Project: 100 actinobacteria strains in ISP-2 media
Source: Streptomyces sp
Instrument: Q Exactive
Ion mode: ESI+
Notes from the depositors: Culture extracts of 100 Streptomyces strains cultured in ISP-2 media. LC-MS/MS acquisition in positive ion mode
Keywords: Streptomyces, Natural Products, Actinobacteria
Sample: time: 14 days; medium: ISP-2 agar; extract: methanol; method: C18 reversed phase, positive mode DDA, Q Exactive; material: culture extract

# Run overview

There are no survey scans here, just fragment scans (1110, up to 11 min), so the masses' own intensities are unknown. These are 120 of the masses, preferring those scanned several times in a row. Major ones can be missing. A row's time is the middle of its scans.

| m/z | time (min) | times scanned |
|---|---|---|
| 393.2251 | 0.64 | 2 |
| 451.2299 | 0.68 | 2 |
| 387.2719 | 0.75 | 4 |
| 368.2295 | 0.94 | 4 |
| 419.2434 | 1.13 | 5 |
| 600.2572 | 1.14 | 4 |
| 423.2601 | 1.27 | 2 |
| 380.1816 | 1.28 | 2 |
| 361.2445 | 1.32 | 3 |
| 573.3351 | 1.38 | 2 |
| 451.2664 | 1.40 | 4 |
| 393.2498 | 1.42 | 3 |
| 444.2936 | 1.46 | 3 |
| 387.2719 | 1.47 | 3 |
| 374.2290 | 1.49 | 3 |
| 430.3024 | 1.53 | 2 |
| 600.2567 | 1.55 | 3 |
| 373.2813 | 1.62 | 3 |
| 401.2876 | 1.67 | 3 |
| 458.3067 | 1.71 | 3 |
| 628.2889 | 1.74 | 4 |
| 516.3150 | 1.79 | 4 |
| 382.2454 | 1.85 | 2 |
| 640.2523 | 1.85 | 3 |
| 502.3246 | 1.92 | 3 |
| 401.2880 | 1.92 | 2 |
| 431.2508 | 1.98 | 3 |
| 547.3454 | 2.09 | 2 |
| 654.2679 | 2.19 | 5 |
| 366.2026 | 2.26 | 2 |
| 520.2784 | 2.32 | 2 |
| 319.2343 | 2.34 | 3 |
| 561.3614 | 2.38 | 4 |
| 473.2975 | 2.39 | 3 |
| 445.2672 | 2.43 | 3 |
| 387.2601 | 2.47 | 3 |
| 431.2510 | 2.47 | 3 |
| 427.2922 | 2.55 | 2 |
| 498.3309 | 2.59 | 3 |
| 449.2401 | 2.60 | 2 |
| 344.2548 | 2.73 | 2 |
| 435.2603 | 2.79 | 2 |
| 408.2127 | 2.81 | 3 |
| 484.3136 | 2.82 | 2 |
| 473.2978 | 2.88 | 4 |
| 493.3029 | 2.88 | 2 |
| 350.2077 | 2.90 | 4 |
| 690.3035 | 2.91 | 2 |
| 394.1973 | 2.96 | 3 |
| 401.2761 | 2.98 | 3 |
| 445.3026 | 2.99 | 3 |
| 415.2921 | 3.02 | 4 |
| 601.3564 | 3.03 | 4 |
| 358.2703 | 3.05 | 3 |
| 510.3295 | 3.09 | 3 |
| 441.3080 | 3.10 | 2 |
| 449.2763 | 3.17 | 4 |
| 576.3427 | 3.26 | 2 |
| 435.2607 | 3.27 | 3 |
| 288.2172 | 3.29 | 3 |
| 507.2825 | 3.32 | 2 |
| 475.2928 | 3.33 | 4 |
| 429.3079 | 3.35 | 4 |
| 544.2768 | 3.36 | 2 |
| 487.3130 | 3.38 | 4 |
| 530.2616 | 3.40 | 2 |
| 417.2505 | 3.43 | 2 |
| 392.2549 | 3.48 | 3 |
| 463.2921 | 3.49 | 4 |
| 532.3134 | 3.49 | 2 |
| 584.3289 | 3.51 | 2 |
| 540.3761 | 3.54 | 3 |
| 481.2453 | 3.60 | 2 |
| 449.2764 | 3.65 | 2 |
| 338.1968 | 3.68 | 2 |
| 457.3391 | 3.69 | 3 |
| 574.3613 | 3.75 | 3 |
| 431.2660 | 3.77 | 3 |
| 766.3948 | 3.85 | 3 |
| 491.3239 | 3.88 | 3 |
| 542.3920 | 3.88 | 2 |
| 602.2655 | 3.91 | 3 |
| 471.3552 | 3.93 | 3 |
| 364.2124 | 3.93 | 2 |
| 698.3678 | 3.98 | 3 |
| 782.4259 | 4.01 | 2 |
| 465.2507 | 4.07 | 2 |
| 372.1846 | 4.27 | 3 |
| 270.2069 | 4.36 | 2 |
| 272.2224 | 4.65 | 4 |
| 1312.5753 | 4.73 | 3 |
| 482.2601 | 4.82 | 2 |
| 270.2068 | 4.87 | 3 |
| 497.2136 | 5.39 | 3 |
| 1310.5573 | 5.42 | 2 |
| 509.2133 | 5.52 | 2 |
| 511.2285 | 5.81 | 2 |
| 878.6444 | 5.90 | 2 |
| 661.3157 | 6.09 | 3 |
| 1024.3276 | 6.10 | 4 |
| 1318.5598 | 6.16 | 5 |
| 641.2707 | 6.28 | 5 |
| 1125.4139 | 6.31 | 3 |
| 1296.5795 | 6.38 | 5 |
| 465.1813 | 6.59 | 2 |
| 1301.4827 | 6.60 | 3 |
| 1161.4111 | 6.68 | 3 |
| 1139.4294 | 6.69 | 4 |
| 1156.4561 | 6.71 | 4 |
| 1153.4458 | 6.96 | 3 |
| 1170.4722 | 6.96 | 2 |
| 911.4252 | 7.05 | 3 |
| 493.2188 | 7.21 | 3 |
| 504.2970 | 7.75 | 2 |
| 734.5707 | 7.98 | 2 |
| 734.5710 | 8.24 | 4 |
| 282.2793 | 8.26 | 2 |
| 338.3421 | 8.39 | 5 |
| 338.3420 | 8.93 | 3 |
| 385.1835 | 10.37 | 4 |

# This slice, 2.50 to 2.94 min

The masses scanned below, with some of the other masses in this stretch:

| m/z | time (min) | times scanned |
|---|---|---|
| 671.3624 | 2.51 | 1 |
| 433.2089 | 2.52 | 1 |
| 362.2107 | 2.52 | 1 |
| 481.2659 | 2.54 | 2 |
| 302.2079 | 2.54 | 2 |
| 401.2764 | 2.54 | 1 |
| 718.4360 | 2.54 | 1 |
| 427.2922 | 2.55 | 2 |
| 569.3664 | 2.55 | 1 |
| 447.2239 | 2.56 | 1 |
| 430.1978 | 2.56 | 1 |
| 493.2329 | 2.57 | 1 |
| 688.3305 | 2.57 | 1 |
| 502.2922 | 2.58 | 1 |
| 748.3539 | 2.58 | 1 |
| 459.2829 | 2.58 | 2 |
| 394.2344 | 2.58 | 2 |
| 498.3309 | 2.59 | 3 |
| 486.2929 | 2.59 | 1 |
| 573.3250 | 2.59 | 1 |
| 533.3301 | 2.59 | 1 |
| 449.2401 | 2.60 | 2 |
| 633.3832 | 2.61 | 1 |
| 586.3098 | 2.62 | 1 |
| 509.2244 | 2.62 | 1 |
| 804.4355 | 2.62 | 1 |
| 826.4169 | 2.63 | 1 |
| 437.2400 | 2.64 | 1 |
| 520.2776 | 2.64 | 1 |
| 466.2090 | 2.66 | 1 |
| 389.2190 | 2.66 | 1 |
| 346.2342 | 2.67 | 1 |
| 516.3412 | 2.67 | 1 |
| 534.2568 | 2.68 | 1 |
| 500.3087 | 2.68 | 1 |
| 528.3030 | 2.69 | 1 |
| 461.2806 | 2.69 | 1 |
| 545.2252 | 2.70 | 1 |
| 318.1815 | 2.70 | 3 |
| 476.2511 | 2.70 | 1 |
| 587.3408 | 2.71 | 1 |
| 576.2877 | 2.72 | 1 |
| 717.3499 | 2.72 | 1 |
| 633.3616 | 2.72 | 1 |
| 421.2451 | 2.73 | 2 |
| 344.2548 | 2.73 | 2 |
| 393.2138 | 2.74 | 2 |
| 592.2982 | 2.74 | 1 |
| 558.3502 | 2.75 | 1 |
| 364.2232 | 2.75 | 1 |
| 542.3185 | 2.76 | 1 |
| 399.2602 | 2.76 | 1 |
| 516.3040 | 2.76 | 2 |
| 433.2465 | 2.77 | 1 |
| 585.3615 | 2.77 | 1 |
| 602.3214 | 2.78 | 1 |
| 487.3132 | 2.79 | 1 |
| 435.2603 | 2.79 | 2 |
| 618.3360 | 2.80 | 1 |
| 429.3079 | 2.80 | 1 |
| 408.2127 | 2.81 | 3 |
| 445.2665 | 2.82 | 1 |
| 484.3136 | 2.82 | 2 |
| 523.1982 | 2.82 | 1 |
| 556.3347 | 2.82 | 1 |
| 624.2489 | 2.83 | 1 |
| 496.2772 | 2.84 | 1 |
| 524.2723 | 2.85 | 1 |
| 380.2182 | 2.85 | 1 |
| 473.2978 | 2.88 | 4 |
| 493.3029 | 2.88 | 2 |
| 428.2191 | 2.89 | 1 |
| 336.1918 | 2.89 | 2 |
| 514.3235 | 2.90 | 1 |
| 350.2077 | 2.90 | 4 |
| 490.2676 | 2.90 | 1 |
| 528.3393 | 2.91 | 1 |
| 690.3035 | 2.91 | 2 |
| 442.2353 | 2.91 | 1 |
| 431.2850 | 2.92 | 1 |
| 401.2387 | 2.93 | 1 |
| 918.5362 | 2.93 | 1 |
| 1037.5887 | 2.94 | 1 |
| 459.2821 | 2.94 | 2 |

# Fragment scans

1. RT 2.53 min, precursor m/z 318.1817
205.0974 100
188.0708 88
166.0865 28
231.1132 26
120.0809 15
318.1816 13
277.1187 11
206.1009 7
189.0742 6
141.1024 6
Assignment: Likely H-ile-trp-oh, CCC(C)C(N)C(=O)NC(Cc1c[nH]c2ccccc12)C(=O)O or a close isomer (C17H23N3O3, [M+H]+).
Peak formulas, by exact mass: 120.0809 C8H10N+; 141.1024 C7H13N2O+; 166.0865 C9H12NO2+; 188.0708 C11H10NO2+; 205.0974 C11H13N2O2+; 231.1132 C13H15N2O2+; 318.1816 precursor

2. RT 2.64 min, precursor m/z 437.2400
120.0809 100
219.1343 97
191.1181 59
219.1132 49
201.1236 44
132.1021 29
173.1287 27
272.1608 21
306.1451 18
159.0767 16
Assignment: Likely formula C21H32N4O6 ([M+H]+, ion C21H33N4O6+).
Peak formulas, by exact mass: 120.0809 C8H10N+; 132.1021 C6H14NO2+; 159.0767 C6H11N2O3+; 173.1287 C8H17N2O2+; 191.1181 C11H15N2O+; 201.1236 C9H17N2O3+; 219.1132 C12H15N2O2+; 219.1343 C9H19N2O4+; 272.1608 C12H22N3O4+; 306.1451 C15H20N3O4+

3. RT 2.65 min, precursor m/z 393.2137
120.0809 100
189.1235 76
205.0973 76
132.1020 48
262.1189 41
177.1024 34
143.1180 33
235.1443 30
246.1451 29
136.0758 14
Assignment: Likely formula C19H28N4O5 ([M+H]+, ion C19H29N4O5+).
Peak formulas, by exact mass: 120.0809 C8H10N+; 132.1020 C6H14NO2+; 136.0758 C8H10NO+; 143.1180 C7H15N2O+; 177.1024 C10H13N2O+; 189.1235 C8H17N2O3+; 205.0973 C11H13N2O2+; 235.1443 C13H19N2O2+; 246.1451 C10H20N3O4+; 262.1189 C13H16N3O3+

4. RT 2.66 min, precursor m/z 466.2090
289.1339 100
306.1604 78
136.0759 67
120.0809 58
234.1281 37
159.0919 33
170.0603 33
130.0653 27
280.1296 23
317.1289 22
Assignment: Likely NC(=O)CC(NC(=O)C(Cc1ccccc1)NC(=O)C(N)Cc1c[nH]c2ccccc12)C(=O)O or a close isomer (C24H27N5O5, [M+H]+). Likely class: Polypeptides.
Peak formulas, by exact mass: 120.0809 C8H10N+; 130.0653 C9H8N+; 136.0759 C8H10NO+; 159.0919 C10H11N2+; 170.0603 C11H8NO+; 234.1281 C17H16N+; 280.1296 C13H18N3O4+; 289.1339 C19H17N2O+; 306.1604 C19H20N3O+; 317.1289 C20H17N2O2+

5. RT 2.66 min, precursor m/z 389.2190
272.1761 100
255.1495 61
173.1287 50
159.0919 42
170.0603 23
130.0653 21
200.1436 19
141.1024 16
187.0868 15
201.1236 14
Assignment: Formula only (level 4): C20H28N4O4, [M+H]+.
Peak formulas, by exact mass: 130.0653 C9H8N+; 141.1024 C7H13N2O+; 159.0919 C10H11N2+; 170.0603 C11H8NO+; 173.1287 C8H17N2O2+; 187.0868 C11H11N2O+; 200.1436 C14H18N+; 201.1236 C9H17N2O3+; 255.1495 C16H19N2O+; 272.1761 C16H22N3O+

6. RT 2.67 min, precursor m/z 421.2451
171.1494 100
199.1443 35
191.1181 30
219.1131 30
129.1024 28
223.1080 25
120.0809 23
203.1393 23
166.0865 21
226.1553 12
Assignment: Likely formula C21H32N4O5 ([M+H]+, ion C21H33N4O5+).
Peak formulas, by exact mass: 120.0809 C8H10N+; 129.1024 C6H13N2O+; 166.0865 C9H12NO2+; 171.1494 C9H19N2O+; 191.1181 C11H15N2O+; 199.1443 C10H19N2O2+; 203.1393 C9H19N2O3+; 219.1131 C12H15N2O2+; 223.1080 C11H15N2O3+; 226.1553 C11H20N3O2+

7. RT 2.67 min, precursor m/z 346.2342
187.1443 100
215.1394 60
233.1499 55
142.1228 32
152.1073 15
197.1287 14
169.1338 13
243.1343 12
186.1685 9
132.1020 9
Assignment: Likely formula C16H31N3O5 ([M+H]+, ion C16H32N3O5+).
Peak formulas, by exact mass: 132.1020 C6H14NO2+; 142.1228 C8H16NO+; 152.1073 C9H14NO+; 169.1338 C9H17N2O+; 187.1443 C9H19N2O2+; 197.1287 C10H17N2O2+; 215.1394 C10H19N2O3+; 233.1499 C10H21N2O4+; 243.1343 C11H19N2O4+

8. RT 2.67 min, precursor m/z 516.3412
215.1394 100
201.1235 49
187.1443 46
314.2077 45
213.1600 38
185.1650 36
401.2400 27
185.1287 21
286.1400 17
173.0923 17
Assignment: Tentative composition C24H46N5O7+. Another ion of the same compound would help confirm this.
Peak formulas, by exact mass: 173.0923 C7H13N2O3+; 185.1287 C9H17N2O2+; 185.1650 C10H21N2O+; 187.1443 C9H19N2O2+; 201.1235 C9H17N2O3+; 213.1600 C11H21N2O2+; 215.1394 C10H19N2O3+; 286.1400 C12H20N3O5+; 314.2077 C15H28N3O4+; 401.2400 C18H33N4O6+

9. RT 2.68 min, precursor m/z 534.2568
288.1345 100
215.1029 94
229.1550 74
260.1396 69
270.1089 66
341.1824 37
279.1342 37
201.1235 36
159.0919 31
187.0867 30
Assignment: Likely formula C25H35N5O8 ([M+H]+, ion C25H36N5O8+).
Peak formulas, by exact mass: 159.0919 C10H11N2+; 187.0867 C11H11N2O+; 201.1235 C9H17N2O3+; 215.1029 C9H15N2O4+; 229.1550 C11H21N2O3+; 260.1396 C14H18N3O2+; 270.1089 C11H16N3O5+; 279.1342 C14H19N2O4+; 288.1345 C15H18N3O3+; 341.1824 C15H25N4O5+

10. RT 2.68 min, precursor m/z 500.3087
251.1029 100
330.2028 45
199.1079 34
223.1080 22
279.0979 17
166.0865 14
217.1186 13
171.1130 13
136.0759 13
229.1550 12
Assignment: Tentative composition C23H42N5O7+.
Peak formulas, by exact mass: 136.0759 C8H10NO+; 166.0865 C9H12NO2+; 171.1130 C8H15N2O2+; 199.1079 C9H15N2O3+; 217.1186 C9H17N2O4+; 223.1080 C11H15N2O3+; 229.1550 C11H21N2O3+; 251.1029 C12H15N2O4+; 330.2028 C15H28N3O5+

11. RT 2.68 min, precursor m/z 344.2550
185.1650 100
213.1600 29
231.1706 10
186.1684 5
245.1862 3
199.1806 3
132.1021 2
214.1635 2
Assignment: [M+H]+ of C17H33N3O4; a weak lead is Ile-Val-Leu, CCC(C)C(N)C(=O)NC(C(=O)NC(CC(C)C)C(=O)O)C(C)C or something close to it.
Peak formulas, by exact mass: 185.1650 C10H21N2O+; 213.1600 C11H21N2O2+; 231.1706 C11H23N2O3+

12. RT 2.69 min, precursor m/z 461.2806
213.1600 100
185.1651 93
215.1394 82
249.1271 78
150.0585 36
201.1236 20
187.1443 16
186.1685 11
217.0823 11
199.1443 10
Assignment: Unknown.

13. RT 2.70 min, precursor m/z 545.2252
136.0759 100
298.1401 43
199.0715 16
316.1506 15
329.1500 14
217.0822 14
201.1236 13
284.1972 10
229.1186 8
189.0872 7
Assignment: Likely formula C26H32N4O9 ([M+H]+, ion C26H33N4O9+).
Peak formulas, by exact mass: 136.0759 C8H10NO+; 189.0872 C7H13N2O4+; 199.0715 C8H11N2O4+; 201.1236 C9H17N2O3+; 217.0822 C8H13N2O5+; 229.1186 C10H17N2O4+; 284.1972 C14H26N3O3+; 298.1401 C13H20N3O5+; 316.1506 C13H22N3O6+; 329.1500 C18H21N2O4+
Structure candidates for C26H32N4O9 [M+H]+, most likely first: NC(CCC(=O)O)C(=O)NC(CO)C(=O)NC(Cc1ccc(O)cc1)C(=O)NC(Cc1ccccc1)C(=O)O (in silico), p=0.19; NC(CO)C(=O)NC(CCC(=O)O)C(=O)NC(Cc1ccc(O)cc1)C(=O)NC(Cc1ccccc1)C(=O)O (in silico), p=0.03; other, p=0.78

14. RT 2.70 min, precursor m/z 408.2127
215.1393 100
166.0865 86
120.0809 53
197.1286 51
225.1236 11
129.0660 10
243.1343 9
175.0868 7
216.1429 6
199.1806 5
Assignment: [M+H]+ of C20H29N3O6; a weak lead is Glu-Ile-Phe, CCC(C)C(NC(=O)C(N)CCC(=O)O)C(=O)NC(Cc1ccccc1)C(=O)O or something close to it.
Peak formulas, by exact mass: 120.0809 C8H10N+; 129.0660 C5H9N2O2+; 166.0865 C9H12NO2+; 175.0868 C10H11N2O+; 197.1286 C10H17N2O2+; 199.1806 C11H23N2O+; 215.1393 C10H19N2O3+; 225.1236 C11H17N2O3+; 243.1343 C11H19N2O4+

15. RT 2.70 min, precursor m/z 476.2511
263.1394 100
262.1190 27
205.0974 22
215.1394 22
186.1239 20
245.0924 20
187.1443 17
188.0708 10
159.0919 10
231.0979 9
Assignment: Tentative composition C23H34N5O6+.
Peak formulas, by exact mass: 159.0919 C10H11N2+; 186.1239 C8H16N3O2+; 187.1443 C9H19N2O2+; 188.0708 C11H10NO2+; 205.0974 C11H13N2O2+; 215.1394 C10H19N2O3+; 231.0979 C9H15N2O5+; 245.0924 C13H13N2O3+; 262.1190 C13H16N3O3+; 263.1394 C14H19N2O3+

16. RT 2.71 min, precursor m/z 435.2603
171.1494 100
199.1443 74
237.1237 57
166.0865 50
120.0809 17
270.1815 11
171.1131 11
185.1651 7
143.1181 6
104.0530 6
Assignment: Likely formula C22H34N4O5 ([M+H]+, ion C22H35N4O5+).
Peak formulas, by exact mass: 120.0809 C8H10N+; 143.1181 C7H15N2O+; 166.0865 C9H12NO2+; 171.1131 C8H15N2O2+; 171.1494 C9H19N2O+; 185.1651 C10H21N2O+; 199.1443 C10H19N2O2+; 237.1237 C12H17N2O3+; 270.1815 C13H24N3O3+
Structure candidates for C22H34N4O5 [M+H]+, most likely first: CC(NC(=O)C(NC(=O)C(N)C(C)C)C(C)C)C(=O)NC(Cc1ccccc1)C(=O)O (in silico), p=0.10; other, p=0.90

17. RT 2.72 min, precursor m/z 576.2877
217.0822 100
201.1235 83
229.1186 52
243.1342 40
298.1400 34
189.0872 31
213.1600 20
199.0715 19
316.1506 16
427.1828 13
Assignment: Likely formula C24H41N5O11 ([M+H]+, ion C24H42N5O11+).
Peak formulas, by exact mass: 189.0872 C7H13N2O4+; 199.0715 C8H11N2O4+; 201.1235 C9H17N2O3+; 213.1600 C11H21N2O2+; 217.0822 C8H13N2O5+; 229.1186 C10H17N2O4+; 243.1342 C11H19N2O4+; 298.1400 C13H20N3O5+; 316.1506 C13H22N3O6+; 427.1828 C18H27N4O8+

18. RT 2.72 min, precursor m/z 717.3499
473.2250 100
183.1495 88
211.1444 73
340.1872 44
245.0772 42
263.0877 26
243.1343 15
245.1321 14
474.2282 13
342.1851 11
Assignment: Tentative formulas, best first: C39H49N4O9+, score 0.13.

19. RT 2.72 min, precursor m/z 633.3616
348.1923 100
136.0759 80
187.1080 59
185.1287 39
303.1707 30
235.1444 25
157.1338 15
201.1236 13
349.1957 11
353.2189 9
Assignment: Likely formula C31H48N6O8 ([M+H]+, ion C31H49N6O8+). Likely class: Polypeptides.
Peak formulas, by exact mass: 136.0759 C8H10NO+; 157.1338 C8H17N2O+; 185.1287 C9H17N2O2+; 187.1080 C8H15N2O3+; 201.1236 C9H17N2O3+; 235.1444 C13H19N2O2+; 303.1707 C17H23N2O3+; 348.1923 C18H26N3O4+; 353.2189 C17H29N4O4+

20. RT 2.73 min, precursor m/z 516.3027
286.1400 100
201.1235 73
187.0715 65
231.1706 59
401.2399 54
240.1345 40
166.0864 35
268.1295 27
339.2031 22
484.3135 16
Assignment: Likely formula C23H41N5O8 ([M+H]+, ion C23H42N5O8+).
Peak formulas, by exact mass: 166.0864 C9H12NO2+; 187.0715 C7H11N2O4+; 201.1235 C9H17N2O3+; 231.1706 C11H23N2O3+; 240.1345 C11H18N3O3+; 268.1295 C12H18N3O4+; 286.1400 C12H20N3O5+; 339.2031 C16H27N4O4+; 401.2399 C18H33N4O6+

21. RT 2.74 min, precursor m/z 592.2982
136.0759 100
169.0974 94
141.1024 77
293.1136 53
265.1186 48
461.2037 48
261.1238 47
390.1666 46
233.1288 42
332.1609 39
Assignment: Likely formula C28H41N5O9 ([M+H]+, ion C28H42N5O9+). Likely class: Polypeptides.
Peak formulas, by exact mass: 136.0759 C8H10NO+; 141.1024 C7H13N2O+; 169.0974 C8H13N2O2+; 233.1288 C13H17N2O2+; 261.1238 C14H17N2O3+; 265.1186 C13H17N2O4+; 293.1136 C14H17N2O5+; 332.1609 C17H22N3O4+; 390.1666 C19H24N3O6+; 461.2037 C22H29N4O7+

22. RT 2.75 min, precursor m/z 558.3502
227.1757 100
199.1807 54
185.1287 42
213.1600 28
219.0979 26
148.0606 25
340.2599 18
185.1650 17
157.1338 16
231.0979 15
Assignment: Tentative composition C26H48N5O8+.
Peak formulas, by exact mass: 148.0606 C5H10NO4+; 157.1338 C8H17N2O+; 185.1287 C9H17N2O2+; 185.1650 C10H21N2O+; 199.1807 C11H23N2O+; 213.1600 C11H21N2O2+; 219.0979 C8H15N2O5+; 227.1757 C12H23N2O2+; 231.0979 C9H15N2O5+; 340.2599 C18H34N3O3+
Structure candidates for C26H47N5O8 [M+H]+, most likely first: CCC(C)C(N)C(=O)NC(C(=O)NC(CC(C)C)C(=O)NC(CCC(=O)O)C(=O)NC(C)C(=O)O)C(C)CC, p=0.13; other, p=0.87

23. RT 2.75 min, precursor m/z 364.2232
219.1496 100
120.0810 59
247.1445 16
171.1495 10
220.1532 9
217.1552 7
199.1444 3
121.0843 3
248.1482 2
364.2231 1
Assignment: Likely formula C19H29N3O4 ([M+H]+, ion C19H30N3O4+).
Peak formulas, by exact mass: 120.0810 C8H10N+; 171.1495 C9H19N2O+; 217.1552 C10H21N2O3+; 219.1496 C13H19N2O+; 247.1445 C14H19N2O2+; 364.2231 precursor
Structure candidates for C19H29N3O4 [M+H]+, most likely first: Phe-Val-Val, CC(C)C(NC(=O)C(NC(=O)C(N)Cc1ccccc1)C(C)C)C(=O)O, p=0.23; Val-Phe-Val, CC(C)C(N)C(=O)NC(Cc1ccccc1)C(=O)NC(C(=O)O)C(C)C, p=0.07; other, p=0.70

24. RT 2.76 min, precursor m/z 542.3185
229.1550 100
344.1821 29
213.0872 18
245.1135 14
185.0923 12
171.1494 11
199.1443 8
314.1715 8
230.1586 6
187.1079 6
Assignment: Likely formula C25H43N5O8 ([M+H]+, ion C25H44N5O8+). Likely class: Polypeptides.
Peak formulas, by exact mass: 171.1494 C9H19N2O+; 185.0923 C8H13N2O3+; 187.1079 C8H15N2O3+; 199.1443 C10H19N2O2+; 213.0872 C9H13N2O4+; 229.1550 C11H21N2O3+; 245.1135 C10H17N2O5+; 314.1715 C14H24N3O5+; 344.1821 C15H26N3O6+

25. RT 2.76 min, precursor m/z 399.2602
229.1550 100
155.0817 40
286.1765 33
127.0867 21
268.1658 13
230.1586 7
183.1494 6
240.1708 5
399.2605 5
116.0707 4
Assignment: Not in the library, but it fragments like diprotin A (CCC(C)C(N)C(=O)N1CCCC1C(=O)NC(C(=O)O)C(C)CC) offset by +57.0215 = +C2H3NO. Ion C19H35N4O5+, neutral C19H34N4O5. Treat the relationship as a lead only.
Peak formulas, by exact mass: 116.0707 C5H10NO2+; 127.0867 C6H11N2O+; 155.0817 C7H11N2O2+; 183.1494 C10H19N2O+; 229.1550 C11H21N2O3+; 240.1708 C12H22N3O2+; 268.1658 C13H22N3O3+; 286.1765 C13H24N3O4+; 399.2605 precursor

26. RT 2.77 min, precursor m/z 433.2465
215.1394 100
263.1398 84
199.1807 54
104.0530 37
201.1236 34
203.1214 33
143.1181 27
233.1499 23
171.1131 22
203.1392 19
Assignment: Tentative composition C22H33N4O5+. Possibly formed in the source.
Peak formulas, by exact mass: 143.1181 C7H15N2O+; 171.1131 C8H15N2O2+; 199.1807 C11H23N2O+; 201.1236 C9H17N2O3+; 203.1392 C9H19N2O3+; 215.1394 C10H19N2O3+; 233.1499 C10H21N2O4+; 263.1398 C14H19N2O3+

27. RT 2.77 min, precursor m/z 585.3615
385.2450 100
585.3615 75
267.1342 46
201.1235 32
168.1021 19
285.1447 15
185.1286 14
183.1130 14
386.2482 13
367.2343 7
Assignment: dehydroxynocardamine, C27H48N6O8, [M+H]+, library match (level 2). SMILES O=C1CCC(=O)NCCCCCN(O)C(=O)CCC(=O)NCCCCCN(O)C(=O)CCC(=O)NCCCCCN1.
Peak formulas, by exact mass: 168.1021 C9H14NO2+; 183.1130 C9H15N2O2+; 185.1286 C9H17N2O2+; 201.1235 C9H17N2O3+; 267.1342 C13H19N2O4+; 285.1447 C13H21N2O5+; 385.2450 C18H33N4O5+; 585.3615 precursor

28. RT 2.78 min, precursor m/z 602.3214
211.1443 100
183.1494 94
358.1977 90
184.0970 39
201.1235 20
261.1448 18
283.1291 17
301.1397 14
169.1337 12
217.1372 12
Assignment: Small ions: 169.1337 C9H17N2O+. Tentative formulas, best first: C27H48N5O8S+, score 0.16.

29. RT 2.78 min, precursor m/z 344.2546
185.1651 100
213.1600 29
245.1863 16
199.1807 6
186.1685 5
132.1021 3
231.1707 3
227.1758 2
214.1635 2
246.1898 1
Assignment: [M+H]+ of C17H33N3O4; a weak lead is Ile-Val-Leu, CCC(C)C(N)C(=O)NC(C(=O)NC(CC(C)C)C(=O)O)C(C)C or something close to it.
Peak formulas, by exact mass: 185.1651 C10H21N2O+; 199.1807 C11H23N2O+; 213.1600 C11H21N2O2+; 245.1863 C12H25N2O3+

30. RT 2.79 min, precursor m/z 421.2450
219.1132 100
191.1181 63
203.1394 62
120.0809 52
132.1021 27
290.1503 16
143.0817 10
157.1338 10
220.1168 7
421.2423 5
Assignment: Likely formula C21H32N4O5 ([M+H]+, ion C21H33N4O5+).
Peak formulas, by exact mass: 120.0809 C8H10N+; 132.1021 C6H14NO2+; 143.0817 C6H11N2O2+; 157.1338 C8H17N2O+; 191.1181 C11H15N2O+; 203.1394 C9H19N2O3+; 219.1132 C12H15N2O2+; 290.1503 C15H20N3O3+; 421.2423 precursor

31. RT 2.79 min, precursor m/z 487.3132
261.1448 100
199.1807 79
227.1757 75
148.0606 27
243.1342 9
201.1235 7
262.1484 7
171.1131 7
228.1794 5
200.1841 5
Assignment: Likely formula C23H42N4O7 ([M+H]+, ion C23H43N4O7+).
Peak formulas, by exact mass: 148.0606 C5H10NO4+; 171.1131 C8H15N2O2+; 199.1807 C11H23N2O+; 201.1235 C9H17N2O3+; 227.1757 C12H23N2O2+; 243.1342 C11H19N2O4+; 261.1448 C11H21N2O5+

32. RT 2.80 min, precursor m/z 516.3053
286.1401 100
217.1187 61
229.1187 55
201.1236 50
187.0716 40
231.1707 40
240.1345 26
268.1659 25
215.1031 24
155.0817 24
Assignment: Tentative composition C23H42N5O8+. A better scan would help confirm this.
Peak formulas, by exact mass: 155.0817 C7H11N2O2+; 187.0716 C7H11N2O4+; 201.1236 C9H17N2O3+; 215.1031 C9H15N2O4+; 217.1187 C9H17N2O4+; 229.1187 C10H17N2O4+; 231.1707 C11H23N2O3+; 240.1345 C11H18N3O3+; 268.1659 C13H22N3O3+; 286.1401 C12H20N3O5+

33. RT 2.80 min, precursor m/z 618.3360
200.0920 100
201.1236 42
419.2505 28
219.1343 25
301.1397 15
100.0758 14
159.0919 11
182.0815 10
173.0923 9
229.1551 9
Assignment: Likely formula C27H47N5O11 ([M+H]+, ion C27H48N5O11+).
Peak formulas, by exact mass: 100.0758 C5H10NO+; 159.0919 C10H11N2+; 173.0923 C7H13N2O3+; 182.0815 C9H12NO3+; 200.0920 C9H14NO4+; 201.1236 C9H17N2O3+; 219.1343 C9H19N2O4+; 229.1551 C11H21N2O3+; 301.1397 C13H21N2O6+; 419.2505 C18H35N4O7+

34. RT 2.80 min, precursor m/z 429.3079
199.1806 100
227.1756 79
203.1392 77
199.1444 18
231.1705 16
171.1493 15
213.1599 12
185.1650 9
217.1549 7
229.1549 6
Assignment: Likely formula C21H40N4O5 ([M+H]+, ion C21H41N4O5+).
Peak formulas, by exact mass: 171.1493 C9H19N2O+; 185.1650 C10H21N2O+; 199.1444 C10H19N2O2+; 199.1806 C11H23N2O+; 203.1392 C9H19N2O3+; 213.1599 C11H21N2O2+; 217.1549 C10H21N2O3+; 227.1756 C12H23N2O2+; 229.1549 C11H21N2O3+; 231.1705 C11H23N2O3+

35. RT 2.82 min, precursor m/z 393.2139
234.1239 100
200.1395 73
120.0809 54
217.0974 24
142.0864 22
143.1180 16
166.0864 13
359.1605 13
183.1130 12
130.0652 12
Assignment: Likely formula C19H28N4O5 ([M+H]+, ion C19H29N4O5+).
Peak formulas, by exact mass: 120.0809 C8H10N+; 130.0652 C9H8N+; 142.0864 C7H12NO2+; 143.1180 C7H15N2O+; 166.0864 C9H12NO2+; 183.1130 C9H15N2O2+; 200.1395 C9H18N3O2+; 217.0974 C12H13N2O2+; 234.1239 C12H16N3O2+
Structure candidates for C19H28N4O5 [M+H]+, most likely first: CC(C)CC(NC(=O)C(Cc1ccccc1)NC(=O)CNC(=O)CN)C(=O)O, p=0.10; Phe-Asn-Leu, CC(C)CC(NC(=O)C(CC(N)=O)NC(=O)C(N)Cc1ccccc1)C(=O)O, p=0.08; Asn-Leu-Phe, CC(C)CC(NC(=O)C(N)CC(N)=O)C(=O)NC(Cc1ccccc1)C(=O)O, p=0.07; Phe-Asn-Ile, CCC(C)C(NC(=O)C(CC(N)=O)NC(=O)C(N)Cc1ccccc1)C(=O)O, p=0.07; Asn-Phe-Leu, CC(C)CC(NC(=O)C(Cc1ccccc1)NC(=O)C(N)CC(N)=O)C(=O)O, p=0.05; other, p=0.63

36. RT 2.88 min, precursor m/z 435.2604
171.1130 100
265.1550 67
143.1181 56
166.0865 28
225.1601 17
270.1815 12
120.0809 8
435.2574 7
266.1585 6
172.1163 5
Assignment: Likely formula C22H34N4O5 ([M+H]+, ion C22H35N4O5+).
Peak formulas, by exact mass: 120.0809 C8H10N+; 143.1181 C7H15N2O+; 166.0865 C9H12NO2+; 171.1130 C8H15N2O2+; 225.1601 C12H21N2O2+; 265.1550 C14H21N2O3+; 270.1815 C13H24N3O3+; 435.2574 precursor

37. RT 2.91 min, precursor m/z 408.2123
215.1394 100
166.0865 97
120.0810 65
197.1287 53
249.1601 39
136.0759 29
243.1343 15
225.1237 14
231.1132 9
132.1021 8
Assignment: [M+H]+ of C20H29N3O6; a weak lead is Glu-Leu-Phe, CC(C)CC(NC(=O)C(N)CCC(=O)O)C(=O)NC(Cc1ccccc1)C(=O)O or something close to it.
Peak formulas, by exact mass: 120.0810 C8H10N+; 132.1021 C6H14NO2+; 136.0759 C8H10NO+; 166.0865 C9H12NO2+; 197.1287 C10H17N2O2+; 215.1394 C10H19N2O3+; 225.1237 C11H17N2O3+; 231.1132 C13H15N2O2+; 243.1343 C11H19N2O4+; 249.1601 C14H21N2O2+
Structure candidates for C20H29N3O6 [M+H]+, most likely first: Glu-Leu-Phe, CC(C)CC(NC(=O)C(N)CCC(=O)O)C(=O)NC(Cc1ccccc1)C(=O)O, p=0.27; other, p=0.73

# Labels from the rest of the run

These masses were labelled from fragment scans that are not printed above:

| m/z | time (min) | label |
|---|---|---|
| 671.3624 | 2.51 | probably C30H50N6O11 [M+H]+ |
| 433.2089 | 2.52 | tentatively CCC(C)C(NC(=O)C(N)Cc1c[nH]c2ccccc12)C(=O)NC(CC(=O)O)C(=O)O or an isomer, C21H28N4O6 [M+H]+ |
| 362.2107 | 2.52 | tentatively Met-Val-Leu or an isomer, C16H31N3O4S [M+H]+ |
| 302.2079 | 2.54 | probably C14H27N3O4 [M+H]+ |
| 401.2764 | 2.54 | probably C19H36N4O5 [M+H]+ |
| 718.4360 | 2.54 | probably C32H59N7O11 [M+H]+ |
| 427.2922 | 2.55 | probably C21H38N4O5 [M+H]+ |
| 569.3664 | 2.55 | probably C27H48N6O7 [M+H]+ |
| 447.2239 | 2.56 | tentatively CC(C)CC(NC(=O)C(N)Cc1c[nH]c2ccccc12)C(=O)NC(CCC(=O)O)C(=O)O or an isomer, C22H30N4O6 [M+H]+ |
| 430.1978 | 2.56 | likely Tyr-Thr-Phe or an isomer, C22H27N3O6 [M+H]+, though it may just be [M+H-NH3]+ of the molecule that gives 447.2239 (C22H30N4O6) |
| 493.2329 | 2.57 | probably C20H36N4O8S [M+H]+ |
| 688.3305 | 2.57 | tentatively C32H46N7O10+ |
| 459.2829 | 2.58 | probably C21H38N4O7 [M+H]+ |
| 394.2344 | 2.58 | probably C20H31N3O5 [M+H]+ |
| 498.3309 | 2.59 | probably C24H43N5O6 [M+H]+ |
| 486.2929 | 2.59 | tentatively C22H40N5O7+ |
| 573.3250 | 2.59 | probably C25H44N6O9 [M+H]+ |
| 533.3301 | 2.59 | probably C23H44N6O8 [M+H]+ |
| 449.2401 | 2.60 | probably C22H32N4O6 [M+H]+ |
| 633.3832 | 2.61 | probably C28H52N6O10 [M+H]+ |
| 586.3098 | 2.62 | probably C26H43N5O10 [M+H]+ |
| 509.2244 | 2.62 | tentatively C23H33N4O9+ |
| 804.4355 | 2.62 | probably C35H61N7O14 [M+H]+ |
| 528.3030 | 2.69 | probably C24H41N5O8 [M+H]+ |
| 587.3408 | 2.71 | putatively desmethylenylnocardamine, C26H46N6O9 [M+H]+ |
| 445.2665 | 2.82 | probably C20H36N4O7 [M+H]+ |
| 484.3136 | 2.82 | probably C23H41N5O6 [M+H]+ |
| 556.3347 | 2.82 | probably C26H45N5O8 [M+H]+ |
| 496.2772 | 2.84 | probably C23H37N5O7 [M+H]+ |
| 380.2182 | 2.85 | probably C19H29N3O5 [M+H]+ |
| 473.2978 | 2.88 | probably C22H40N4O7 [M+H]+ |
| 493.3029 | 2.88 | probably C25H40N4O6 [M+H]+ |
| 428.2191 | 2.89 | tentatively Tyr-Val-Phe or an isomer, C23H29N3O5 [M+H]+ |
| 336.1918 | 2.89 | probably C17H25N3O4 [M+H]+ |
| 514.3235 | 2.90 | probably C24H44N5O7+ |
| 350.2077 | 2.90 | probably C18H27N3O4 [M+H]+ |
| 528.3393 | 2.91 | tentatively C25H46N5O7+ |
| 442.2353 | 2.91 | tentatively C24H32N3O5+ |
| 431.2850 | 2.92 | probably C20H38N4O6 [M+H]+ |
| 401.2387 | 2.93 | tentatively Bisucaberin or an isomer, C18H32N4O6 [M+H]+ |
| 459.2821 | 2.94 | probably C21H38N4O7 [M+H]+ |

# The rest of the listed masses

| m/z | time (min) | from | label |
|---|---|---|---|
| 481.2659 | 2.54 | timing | probably [M+Na]+ of the molecule that gives 459.2829 (C21H38N4O7) |
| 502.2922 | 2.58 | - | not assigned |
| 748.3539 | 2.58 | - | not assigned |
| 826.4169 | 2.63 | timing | probably [M+Na]+ of the molecule that gives 804.4355 (C35H61N7O14) |
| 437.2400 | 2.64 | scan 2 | probably C21H32N4O6 [M+H]+ |
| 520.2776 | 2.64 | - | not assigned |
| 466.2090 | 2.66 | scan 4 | likely NC(=O)CC(NC(=O)C(Cc1ccccc1)NC(=O)C(N)Cc1c[nH]c2ccccc12)C(=O)O or an isomer, C24H27N5O5 [M+H]+ |
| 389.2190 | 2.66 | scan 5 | probably C20H28N4O4 [M+H]+ |
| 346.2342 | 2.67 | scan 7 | probably C16H31N3O5 [M+H]+ |
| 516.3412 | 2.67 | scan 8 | tentatively C24H46N5O7+ |
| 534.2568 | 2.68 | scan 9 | probably C25H35N5O8 [M+H]+ |
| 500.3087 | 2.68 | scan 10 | tentatively C23H42N5O7+ |
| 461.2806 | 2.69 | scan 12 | not assigned |
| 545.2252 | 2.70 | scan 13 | probably C26H32N4O9 [M+H]+ |
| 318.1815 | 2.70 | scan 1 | likely H-ile-trp-oh or an isomer, C17H23N3O3 [M+H]+ |
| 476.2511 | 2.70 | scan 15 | tentatively C23H34N5O6+ |
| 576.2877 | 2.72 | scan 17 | probably C24H41N5O11 [M+H]+ |
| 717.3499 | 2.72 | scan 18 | not assigned |
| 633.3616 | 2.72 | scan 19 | probably C31H48N6O8 [M+H]+ |
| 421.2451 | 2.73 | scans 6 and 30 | probably C21H32N4O5 [M+H]+ |
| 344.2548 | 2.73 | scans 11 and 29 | tentatively Ile-Val-Leu or an isomer, C17H33N3O4 [M+H]+ |
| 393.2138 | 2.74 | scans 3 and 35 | probably C19H28N4O5 [M+H]+ |
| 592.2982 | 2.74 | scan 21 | probably C28H41N5O9 [M+H]+ |
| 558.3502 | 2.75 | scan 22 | tentatively C26H48N5O8+ |
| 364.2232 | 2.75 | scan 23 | probably C19H29N3O4 [M+H]+ |
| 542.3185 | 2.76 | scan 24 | probably C25H43N5O8 [M+H]+ |
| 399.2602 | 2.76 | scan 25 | C19H35N4O5+ |
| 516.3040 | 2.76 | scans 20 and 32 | probably C23H41N5O8 [M+H]+ |
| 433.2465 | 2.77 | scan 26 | tentatively C22H33N4O5+ |
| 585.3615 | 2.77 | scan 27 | putatively dehydroxynocardamine, C27H48N6O8 [M+H]+ |
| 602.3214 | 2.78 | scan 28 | not assigned |
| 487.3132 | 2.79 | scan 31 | probably C23H42N4O7 [M+H]+ |
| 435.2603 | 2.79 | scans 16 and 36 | probably C22H34N4O5 [M+H]+ |
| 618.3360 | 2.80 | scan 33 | probably C27H47N5O11 [M+H]+ |
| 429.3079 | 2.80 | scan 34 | probably C21H40N4O5 [M+H]+ |
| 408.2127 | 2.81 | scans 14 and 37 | tentatively Glu-Ile-Phe or an isomer, C20H29N3O6 [M+H]+ |
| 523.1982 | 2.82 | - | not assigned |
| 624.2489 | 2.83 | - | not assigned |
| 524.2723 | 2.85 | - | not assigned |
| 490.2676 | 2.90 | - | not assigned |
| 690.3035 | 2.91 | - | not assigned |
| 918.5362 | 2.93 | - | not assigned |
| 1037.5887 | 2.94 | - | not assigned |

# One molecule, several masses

- At 2.58 min, 2 masses probably come from one molecule, C21H38N4O7: 459.2829 [M+H]+ and 481.2659 [M+Na]+.
- At 2.62 min, 2 masses probably come from one molecule, C35H61N7O14: 804.4355 [M+H]+ and 826.4169 [M+Na]+.